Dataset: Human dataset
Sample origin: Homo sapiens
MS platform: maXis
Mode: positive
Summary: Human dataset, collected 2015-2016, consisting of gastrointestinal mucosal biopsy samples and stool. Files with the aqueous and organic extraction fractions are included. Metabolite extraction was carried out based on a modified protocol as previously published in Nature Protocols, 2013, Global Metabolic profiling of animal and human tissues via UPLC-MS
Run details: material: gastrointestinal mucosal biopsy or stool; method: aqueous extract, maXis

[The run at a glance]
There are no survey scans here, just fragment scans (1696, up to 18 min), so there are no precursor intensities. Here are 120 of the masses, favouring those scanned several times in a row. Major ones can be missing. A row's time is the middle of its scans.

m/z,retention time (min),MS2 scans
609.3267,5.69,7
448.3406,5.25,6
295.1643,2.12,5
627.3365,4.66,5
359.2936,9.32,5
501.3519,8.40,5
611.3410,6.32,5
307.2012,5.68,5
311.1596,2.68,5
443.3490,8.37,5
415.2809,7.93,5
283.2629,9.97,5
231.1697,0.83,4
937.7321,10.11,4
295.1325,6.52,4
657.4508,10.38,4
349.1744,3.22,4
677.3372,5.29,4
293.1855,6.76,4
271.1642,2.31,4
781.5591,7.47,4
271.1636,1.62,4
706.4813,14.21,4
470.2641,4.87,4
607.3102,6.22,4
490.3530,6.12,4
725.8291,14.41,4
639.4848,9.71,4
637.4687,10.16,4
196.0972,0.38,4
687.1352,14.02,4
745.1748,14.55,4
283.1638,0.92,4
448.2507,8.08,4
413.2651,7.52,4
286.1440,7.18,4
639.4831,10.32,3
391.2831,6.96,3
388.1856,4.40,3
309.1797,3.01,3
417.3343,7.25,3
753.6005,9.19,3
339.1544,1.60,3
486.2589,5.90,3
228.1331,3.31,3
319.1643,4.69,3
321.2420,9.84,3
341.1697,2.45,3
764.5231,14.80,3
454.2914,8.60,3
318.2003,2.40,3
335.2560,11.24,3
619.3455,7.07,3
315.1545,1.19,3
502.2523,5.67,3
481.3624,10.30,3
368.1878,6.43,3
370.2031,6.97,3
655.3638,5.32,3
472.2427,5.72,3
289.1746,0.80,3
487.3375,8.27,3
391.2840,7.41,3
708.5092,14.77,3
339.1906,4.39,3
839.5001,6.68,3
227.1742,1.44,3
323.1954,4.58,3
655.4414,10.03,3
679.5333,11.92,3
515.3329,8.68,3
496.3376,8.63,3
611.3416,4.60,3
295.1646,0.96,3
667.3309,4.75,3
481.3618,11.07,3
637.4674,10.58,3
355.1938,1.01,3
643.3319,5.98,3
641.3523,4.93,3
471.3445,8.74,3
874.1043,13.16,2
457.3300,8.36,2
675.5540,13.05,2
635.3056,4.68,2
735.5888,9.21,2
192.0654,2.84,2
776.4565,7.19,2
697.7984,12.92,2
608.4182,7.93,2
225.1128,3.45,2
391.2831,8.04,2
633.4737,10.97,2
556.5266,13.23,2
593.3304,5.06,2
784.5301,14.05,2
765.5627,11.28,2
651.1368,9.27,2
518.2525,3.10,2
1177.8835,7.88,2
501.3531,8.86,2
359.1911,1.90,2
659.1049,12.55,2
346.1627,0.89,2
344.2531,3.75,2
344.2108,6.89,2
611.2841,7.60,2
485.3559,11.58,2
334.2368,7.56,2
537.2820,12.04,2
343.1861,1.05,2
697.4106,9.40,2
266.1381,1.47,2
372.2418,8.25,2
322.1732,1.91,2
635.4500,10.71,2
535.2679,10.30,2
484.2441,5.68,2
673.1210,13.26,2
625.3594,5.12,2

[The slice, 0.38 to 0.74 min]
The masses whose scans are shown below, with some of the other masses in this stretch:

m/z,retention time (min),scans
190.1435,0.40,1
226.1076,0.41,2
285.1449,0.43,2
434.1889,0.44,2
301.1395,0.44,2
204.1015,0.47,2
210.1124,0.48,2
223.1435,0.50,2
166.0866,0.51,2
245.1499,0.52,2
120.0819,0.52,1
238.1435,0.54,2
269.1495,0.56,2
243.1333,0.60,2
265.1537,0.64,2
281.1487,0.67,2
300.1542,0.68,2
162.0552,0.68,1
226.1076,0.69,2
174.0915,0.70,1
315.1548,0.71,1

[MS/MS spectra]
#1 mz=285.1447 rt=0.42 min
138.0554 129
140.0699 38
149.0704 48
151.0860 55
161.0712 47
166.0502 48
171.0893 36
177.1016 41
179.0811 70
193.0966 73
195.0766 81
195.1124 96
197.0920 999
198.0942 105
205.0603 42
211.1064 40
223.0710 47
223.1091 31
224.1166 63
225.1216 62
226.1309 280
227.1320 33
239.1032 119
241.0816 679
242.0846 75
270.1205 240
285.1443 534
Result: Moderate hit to Palythene, CC=CNC1=C(OC)C(=NCC(=O)O)CC(O)(CO)C1; C13H20N2O5 as [M+H]+. The formula is firmer than the structure. Alternative with the same formula: CCC=NC1=C(OC)C(=NCC(=O)O)CC(O)(CO)C1. (Organic acids and derivatives > Carboxylic acids and derivatives).
Peak assignments: 285.1443: C13H21N2O5+ (precursor); 270.1205: C12H18N2O5+•; 241.0816: C10H13N2O5+ (C3H8 lost); 239.1032: C11H15N2O4+ (C2H6O lost); 226.1309: C11H18N2O3+•; 197.0920: C9H13N2O3+ (C4H8O2 lost); 195.1124: C10H15N2O2+ (C3H6O3 lost); 179.0811: C9H11N2O2+; 138.0554: C7H8NO2+

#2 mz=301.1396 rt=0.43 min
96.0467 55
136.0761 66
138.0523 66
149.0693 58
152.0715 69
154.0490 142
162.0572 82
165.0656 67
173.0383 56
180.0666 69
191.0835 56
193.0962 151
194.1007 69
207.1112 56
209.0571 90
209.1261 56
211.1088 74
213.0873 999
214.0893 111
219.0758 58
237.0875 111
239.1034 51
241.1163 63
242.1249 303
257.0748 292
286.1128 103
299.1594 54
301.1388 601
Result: Ion C13H21N2O6+, likely [M+H]+ of C13H20N2O6; structure open. Estimated probability 0.92. Class: Carboxylic acids and derivatives.
Candidates for C13H20N2O6 [M+H]+, with the chance of each: COC1=C(NC=CCO)CC(O)(CO)CC1=NCC(=O)O (in silico): 0.08; CC=CNC1=C(OC)C(=NCC(=O)O)C(O)C(O)(CO)C1 (in silico): 0.03; other: 0.89
Peak assignments: 301.1388: C13H21N2O6+ (precursor); 257.0748: C10H13N2O6+ (C3H8 lost); 242.1249: C11H18N2O4+•; 241.1163: C11H17N2O4+ (C2H4O2 lost); 239.1034: C11H15N2O4+ (C2H6O2 lost); 237.0875: C11H13N2O4+; 219.0758: C11H11N2O3+; 213.0873: C9H13N2O4+ (C4H8O2 lost); 211.1088: C10H15N2O3+ (C3H6O3 lost); 207.1112: C11H15N2O2+ (C2H6O4 lost); 193.0962: C10H13N2O2+; 165.0656: C8H9N2O2+; 154.0490: C7H8NO3+; 152.0715: C8H10NO2+; 136.0761: C8H10NO+

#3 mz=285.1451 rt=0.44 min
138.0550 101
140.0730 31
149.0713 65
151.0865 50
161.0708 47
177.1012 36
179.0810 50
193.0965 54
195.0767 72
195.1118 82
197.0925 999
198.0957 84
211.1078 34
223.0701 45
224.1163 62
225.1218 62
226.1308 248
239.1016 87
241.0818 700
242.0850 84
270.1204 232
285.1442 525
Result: C13H20N2O5, [M+H]+: Palythene or an isomer (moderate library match). CC=CNC1=C(OC)C(=NCC(=O)O)CC(O)(CO)C1 Could also be CCC=NC1=C(OC)C(=NCC(=O)O)CC(O)(CO)C1. Compound class: Organic acids and derivatives > Carboxylic acids and derivatives.
Peak assignments: 285.1442: C13H21N2O5+ (precursor); 270.1204: C12H18N2O5+•; 241.0818: C10H13N2O5+ (C3H8 lost); 239.1016: C11H15N2O4+ (C2H6O lost); 226.1308: C11H18N2O3+•; 197.0925: C9H13N2O3+ (C4H8O2 lost); 195.1118: C10H15N2O2+ (C3H6O3 lost); 179.0810: C9H11N2O2+; 138.0550: C7H8NO2+

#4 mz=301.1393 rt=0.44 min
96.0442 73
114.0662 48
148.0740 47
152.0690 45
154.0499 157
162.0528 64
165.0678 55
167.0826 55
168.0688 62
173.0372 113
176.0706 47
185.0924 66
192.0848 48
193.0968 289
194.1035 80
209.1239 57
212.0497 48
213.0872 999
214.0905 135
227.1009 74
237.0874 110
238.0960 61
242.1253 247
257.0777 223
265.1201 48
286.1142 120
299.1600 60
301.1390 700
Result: Ion C13H21N2O6+, likely [M+H]+ of C13H20N2O6; structure open. Estimated probability 0.91. Class: Carboxylic acids and derivatives.
Peak assignments: 301.1390: C13H21N2O6+ (precursor); 286.1142: C12H18N2O6+•; 257.0777: C10H13N2O6+ (C3H8 lost); 242.1253: C11H18N2O4+•; 237.0874: C11H13N2O4+; 227.1009: C10H15N2O4+ (C3H6O2 lost); 213.0872: C9H13N2O4+ (C4H8O2 lost); 193.0968: C10H13N2O2+; 185.0924: C8H13N2O3+; 176.0706: C10H10NO2+; 154.0499: C7H8NO3+; 96.0442: C5H6NO+

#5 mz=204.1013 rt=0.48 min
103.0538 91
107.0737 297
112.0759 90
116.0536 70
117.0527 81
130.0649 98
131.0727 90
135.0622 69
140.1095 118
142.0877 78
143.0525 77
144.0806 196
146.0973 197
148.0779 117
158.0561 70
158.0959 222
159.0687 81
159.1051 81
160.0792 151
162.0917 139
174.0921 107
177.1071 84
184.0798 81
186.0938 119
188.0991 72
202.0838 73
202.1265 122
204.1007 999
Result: Ion formula C12H14NO2+; adduct and structure open.

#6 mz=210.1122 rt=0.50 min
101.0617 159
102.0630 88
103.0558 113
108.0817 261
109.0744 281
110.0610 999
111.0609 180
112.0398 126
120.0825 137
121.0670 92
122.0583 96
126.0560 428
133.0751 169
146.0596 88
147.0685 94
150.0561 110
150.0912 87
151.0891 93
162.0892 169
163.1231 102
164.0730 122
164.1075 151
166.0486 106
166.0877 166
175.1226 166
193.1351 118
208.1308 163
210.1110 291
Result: Ion C11H16NO3+, likely [M+H]+ of C11H15NO3; structure open.

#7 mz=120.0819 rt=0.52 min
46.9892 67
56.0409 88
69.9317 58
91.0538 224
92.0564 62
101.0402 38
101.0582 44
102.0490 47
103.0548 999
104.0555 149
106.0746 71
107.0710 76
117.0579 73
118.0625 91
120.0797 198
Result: Neutral losses: NH3 to 103.0548. Low-mass fragments fit 103.0548 C8H7+, 91.0538 C7H7+.

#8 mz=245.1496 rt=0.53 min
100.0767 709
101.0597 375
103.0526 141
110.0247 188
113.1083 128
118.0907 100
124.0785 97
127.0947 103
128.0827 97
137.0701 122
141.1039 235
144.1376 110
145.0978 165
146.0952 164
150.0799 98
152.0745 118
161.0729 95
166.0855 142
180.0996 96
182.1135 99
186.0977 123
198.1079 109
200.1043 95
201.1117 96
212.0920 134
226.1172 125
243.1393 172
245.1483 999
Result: Neutral losses: C5H8O4 to 113.1083.

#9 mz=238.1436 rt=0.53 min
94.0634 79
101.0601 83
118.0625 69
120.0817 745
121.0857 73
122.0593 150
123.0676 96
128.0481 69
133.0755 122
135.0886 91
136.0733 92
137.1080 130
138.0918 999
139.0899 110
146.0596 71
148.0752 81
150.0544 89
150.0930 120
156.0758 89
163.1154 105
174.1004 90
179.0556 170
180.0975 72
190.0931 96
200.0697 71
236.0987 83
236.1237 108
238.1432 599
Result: Ion formula C13H20NO3+; adduct and structure open. Estimated probability 0.95.
Candidates, with the chance of each: 3-tigloyloxy-6-(2'-hydroxy)-tropane, CC=C(C)C(=O)OC1CC2C(O)C(O)C(C1)N2C as [M+H-H2O]+: 0.14; CC=C(C)C(=O)OCC1=CCC2CCC(O)N12 as [M+H]+: 0.10; 7-Angelylretronecine, CC=C(C)C(=O)OC1CCN2CC=C(CO)C12 as [M+H]+: 0.05; CC=C(C)C(=O)OCC1=CCN2CCC(O)C12 as [M+H]+: 0.04; other: 0.67
Peak assignments: 238.1432: C13H20NO3+ (precursor); 150.0544: C8H8NO2+ (C5H12O lost); 148.0752: C9H10NO+ (C4H10O2 lost); 138.0918: C8H12NO+; 128.0481: C9H6N+; 122.0593: C7H8NO+; 120.0817: C8H10N+; 101.0601: C5H9O2+

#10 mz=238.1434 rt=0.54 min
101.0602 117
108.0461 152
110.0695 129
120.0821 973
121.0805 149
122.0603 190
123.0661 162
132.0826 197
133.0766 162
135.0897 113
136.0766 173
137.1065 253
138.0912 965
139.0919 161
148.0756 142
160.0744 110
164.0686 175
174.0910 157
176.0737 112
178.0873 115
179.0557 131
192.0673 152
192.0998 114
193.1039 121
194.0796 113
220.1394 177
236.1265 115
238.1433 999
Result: Ion formula C13H20NO3+; adduct and structure open. A better scan would help confirm this.

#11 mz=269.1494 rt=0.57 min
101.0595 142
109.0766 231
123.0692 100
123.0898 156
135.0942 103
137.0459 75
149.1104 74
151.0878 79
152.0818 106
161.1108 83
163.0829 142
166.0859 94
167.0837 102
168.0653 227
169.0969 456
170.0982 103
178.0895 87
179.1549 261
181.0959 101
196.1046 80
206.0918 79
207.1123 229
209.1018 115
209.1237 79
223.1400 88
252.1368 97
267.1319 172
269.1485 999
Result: Best ion formula, uncertain: C13H21N2O4+. A better scan would help confirm this.

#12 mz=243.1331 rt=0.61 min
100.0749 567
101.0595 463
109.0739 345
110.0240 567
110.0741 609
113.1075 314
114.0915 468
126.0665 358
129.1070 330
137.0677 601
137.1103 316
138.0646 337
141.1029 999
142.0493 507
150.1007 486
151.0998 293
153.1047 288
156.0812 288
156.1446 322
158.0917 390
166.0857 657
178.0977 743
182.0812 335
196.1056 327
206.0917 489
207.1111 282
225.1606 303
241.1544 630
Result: Neutral losses: C5H7NO3 to 114.0915. Tentative formulas, best first: C11H19N2O4+ 0.82. The first would be C11H18N2O4 as [M+H]+. If C11H19N2O4+: fragments: 207.1111 C11H15N2O2+, 182.0812 C9H12NO3+, 166.0857 C9H12NO2+, 142.0493 C6H8NO3+, 141.1029 C7H13N2O+, 114.0915 C6H12NO+, 113.1075 C6H13N2+, 110.0240 C5H4NO2+, 101.0595 C5H9O2+, 100.0749 C5H10NO+.

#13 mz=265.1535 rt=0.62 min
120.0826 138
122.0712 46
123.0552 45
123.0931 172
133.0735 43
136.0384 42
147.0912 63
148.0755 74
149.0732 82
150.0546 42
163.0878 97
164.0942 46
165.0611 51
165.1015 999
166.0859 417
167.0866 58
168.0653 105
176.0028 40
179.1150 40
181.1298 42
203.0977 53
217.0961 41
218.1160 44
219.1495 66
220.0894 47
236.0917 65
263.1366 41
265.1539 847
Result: Ion C14H21N2O3+, likely [M+H]+ of C14H20N2O3; structure open. Estimated probability 0.82.
Peak assignments: 265.1539: C14H21N2O3+ (precursor); 219.1495: C13H19N2O+ (CH2O2 lost); 218.1160: C13H16NO2+ (CH5NO lost); 217.0961: C12H13N2O2+; 168.0653: C8H10NO3+ (C6H11N lost); 166.0859: C9H12NO2+ (C5H9NO lost); 165.1015: C9H13N2O+; 150.0546: C8H8NO2+; 148.0755: C9H10NO+; 147.0912: C9H11N2+; 136.0384: C7H6NO2+; 123.0552: C6H7N2O+

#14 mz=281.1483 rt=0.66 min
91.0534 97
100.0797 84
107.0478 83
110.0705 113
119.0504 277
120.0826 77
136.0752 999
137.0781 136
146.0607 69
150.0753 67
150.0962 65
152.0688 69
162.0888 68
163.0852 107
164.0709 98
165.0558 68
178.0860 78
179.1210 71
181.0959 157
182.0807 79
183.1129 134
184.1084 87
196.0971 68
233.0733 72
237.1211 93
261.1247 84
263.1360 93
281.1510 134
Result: Ion C14H21N2O4+, likely [M+H]+ of C14H20N2O4; structure open. Estimated probability 0.92.
Candidates for C14H20N2O4 [M+H]+, with the chance of each: 2-(5-aminopentanoylamino)-3-(4-hydroxyphenyl)propanoic acid, NCCCCC(=O)NC(Cc1ccc(O)cc1)C(=O)O: 0.08; Tyrosyl-Valine, CC(C)C(NC(=O)C(N)Cc1ccc(O)cc1)C(=O)O: 0.04; Val-Tyr, CC(C)C(N)C(=O)NC(Cc1ccc(O)cc1)C(=O)O: 0.04; other: 0.84
Peak assignments: 281.1510: C14H21N2O4+ (precursor); 196.0971: C10H14NO3+ (C4H7NO lost); 183.1129: C9H15N2O2+ (C5H6O2 lost); 182.0807: C9H12NO3+ (C5H9NO lost); 181.0959: C9H13N2O2+; 178.0860: C10H12NO2+; 164.0709: C9H10NO2+; 163.0852: C9H11N2O+; 150.0753: C5H12NO4+; 146.0607: C9H8NO+; 136.0752: C8H10NO+; 107.0478: C7H7O+; 91.0534: C7H7+

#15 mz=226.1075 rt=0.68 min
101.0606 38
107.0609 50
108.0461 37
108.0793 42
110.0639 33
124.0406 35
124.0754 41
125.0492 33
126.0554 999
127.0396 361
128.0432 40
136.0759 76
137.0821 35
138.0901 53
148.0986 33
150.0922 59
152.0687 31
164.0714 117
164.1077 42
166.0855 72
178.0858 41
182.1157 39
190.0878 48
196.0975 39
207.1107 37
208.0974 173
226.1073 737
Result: Ion formula C11H16NO4+; adduct and structure open. Estimated probability 1.00.
Peak assignments: 226.1073: C11H16NO4+ (precursor); 208.0974: C11H14NO3+ (H2O lost); 178.0858: C10H12NO2+ (CH4O2 lost); 166.0855: C9H12NO2+ (C2H4O2 lost); 164.1077: C10H14NO+ (CH2O3 lost); 164.0714: C9H10NO2+ (C2H6O2 lost); 150.0922: C9H12NO+ (C2H4O3 lost); 138.0901: C8H12NO+ (C3H4O3 lost); 136.0759: C8H10NO+ (C3H6O3 lost); 127.0396: C6H7O3+ (C5H9NO lost); 126.0554: C6H8NO2+; 124.0754: C7H10NO+

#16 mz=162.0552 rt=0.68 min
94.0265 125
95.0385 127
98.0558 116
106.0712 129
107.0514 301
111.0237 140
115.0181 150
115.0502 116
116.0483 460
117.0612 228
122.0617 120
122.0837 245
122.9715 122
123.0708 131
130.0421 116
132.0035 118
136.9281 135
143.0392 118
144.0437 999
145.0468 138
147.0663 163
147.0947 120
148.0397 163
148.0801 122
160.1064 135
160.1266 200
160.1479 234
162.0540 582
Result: Ion C9H8NO2+, likely [M+H]+ of C9H7NO2; structure open. Some main peaks are unassigned, so the spectrum may be mixed.

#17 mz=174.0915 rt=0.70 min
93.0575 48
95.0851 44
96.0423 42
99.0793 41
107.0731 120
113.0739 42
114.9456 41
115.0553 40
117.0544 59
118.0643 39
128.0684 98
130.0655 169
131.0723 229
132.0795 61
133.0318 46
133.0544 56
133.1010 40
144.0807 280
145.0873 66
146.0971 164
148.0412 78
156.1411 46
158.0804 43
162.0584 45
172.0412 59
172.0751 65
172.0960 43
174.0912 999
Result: Ion C11H12NO+, likely [M+H]+ of C11H11NO; structure open. Estimated probability 0.90.
Candidates for C11H11NO [M+H]+, with the chance of each: Pyroquilon, O=C1CCc2cccc3c2N1CC3: 0.18; 1,7-dimethyl-1H-indole-3-carbaldehyde, Cc1cccc2c(C=O)cn(C)c12: 0.03; Cc1ccc2c(c1)C=CCN2C=O (in silico): 0.03; other: 0.76
Peak assignments: 174.0912: C11H12NO+ (precursor); 146.0971: C10H12N+ (CO lost); 145.0873: C10H11N+•; 144.0807: C10H10N+ (CH2O lost); 132.0795: C9H10N+ (C2H2O lost); 131.0723: C9H9N+•; 130.0655: C9H8N+ (C2H4O lost); 118.0643: C8H8N+ (C3H4O lost); 107.0731: C7H9N+•; 93.0575: C6H7N+•

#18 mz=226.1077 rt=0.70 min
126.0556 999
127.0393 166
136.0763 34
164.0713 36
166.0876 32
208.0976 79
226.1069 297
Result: Ion C11H16NO4+, likely [M+H]+ of C11H15NO4; structure open. Estimated probability 0.94.
Candidates for C11H15NO4 [M+H]+, with the chance of each: 5-(3-hydroxy-2-methyl-4-oxo-1-pyridinyl)pentanoic acid, Cc1c(O)c(=O)ccn1CCCCC(=O)O: 0.22; other: 0.78
Peak assignments: 226.1069: C11H16NO4+ (precursor); 208.0976: C11H14NO3+ (H2O lost); 127.0393: C6H7O3+ (C5H9NO lost); 126.0556: C6H8NO2+

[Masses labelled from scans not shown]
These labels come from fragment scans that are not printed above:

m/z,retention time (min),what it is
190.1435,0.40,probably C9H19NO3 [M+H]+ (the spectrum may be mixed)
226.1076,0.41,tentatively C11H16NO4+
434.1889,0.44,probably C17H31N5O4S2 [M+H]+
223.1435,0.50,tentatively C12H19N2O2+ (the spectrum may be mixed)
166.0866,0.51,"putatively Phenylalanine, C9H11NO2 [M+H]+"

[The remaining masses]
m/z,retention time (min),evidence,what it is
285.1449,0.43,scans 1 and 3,"tentatively Palythene or an isomer, C13H20N2O5 [M+H]+"
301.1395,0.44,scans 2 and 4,probably C13H20N2O6 [M+H]+
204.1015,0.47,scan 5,probably C12H14NO2+
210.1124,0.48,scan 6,probably C11H15NO3 [M+H]+
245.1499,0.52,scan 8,unlabelled
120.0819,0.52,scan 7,unlabelled
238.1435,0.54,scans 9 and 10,C13H20NO3+
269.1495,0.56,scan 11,tentatively C13H21N2O4+
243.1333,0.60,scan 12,unlabelled
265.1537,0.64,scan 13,probably C14H20N2O3 [M+H]+
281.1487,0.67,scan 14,probably C14H20N2O4 [M+H]+
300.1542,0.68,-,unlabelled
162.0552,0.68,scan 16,probably C9H7NO2 [M+H]+ (the spectrum may be mixed)
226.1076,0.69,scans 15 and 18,probably C11H15NO4 [M+H]+
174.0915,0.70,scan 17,probably C11H11NO [M+H]+
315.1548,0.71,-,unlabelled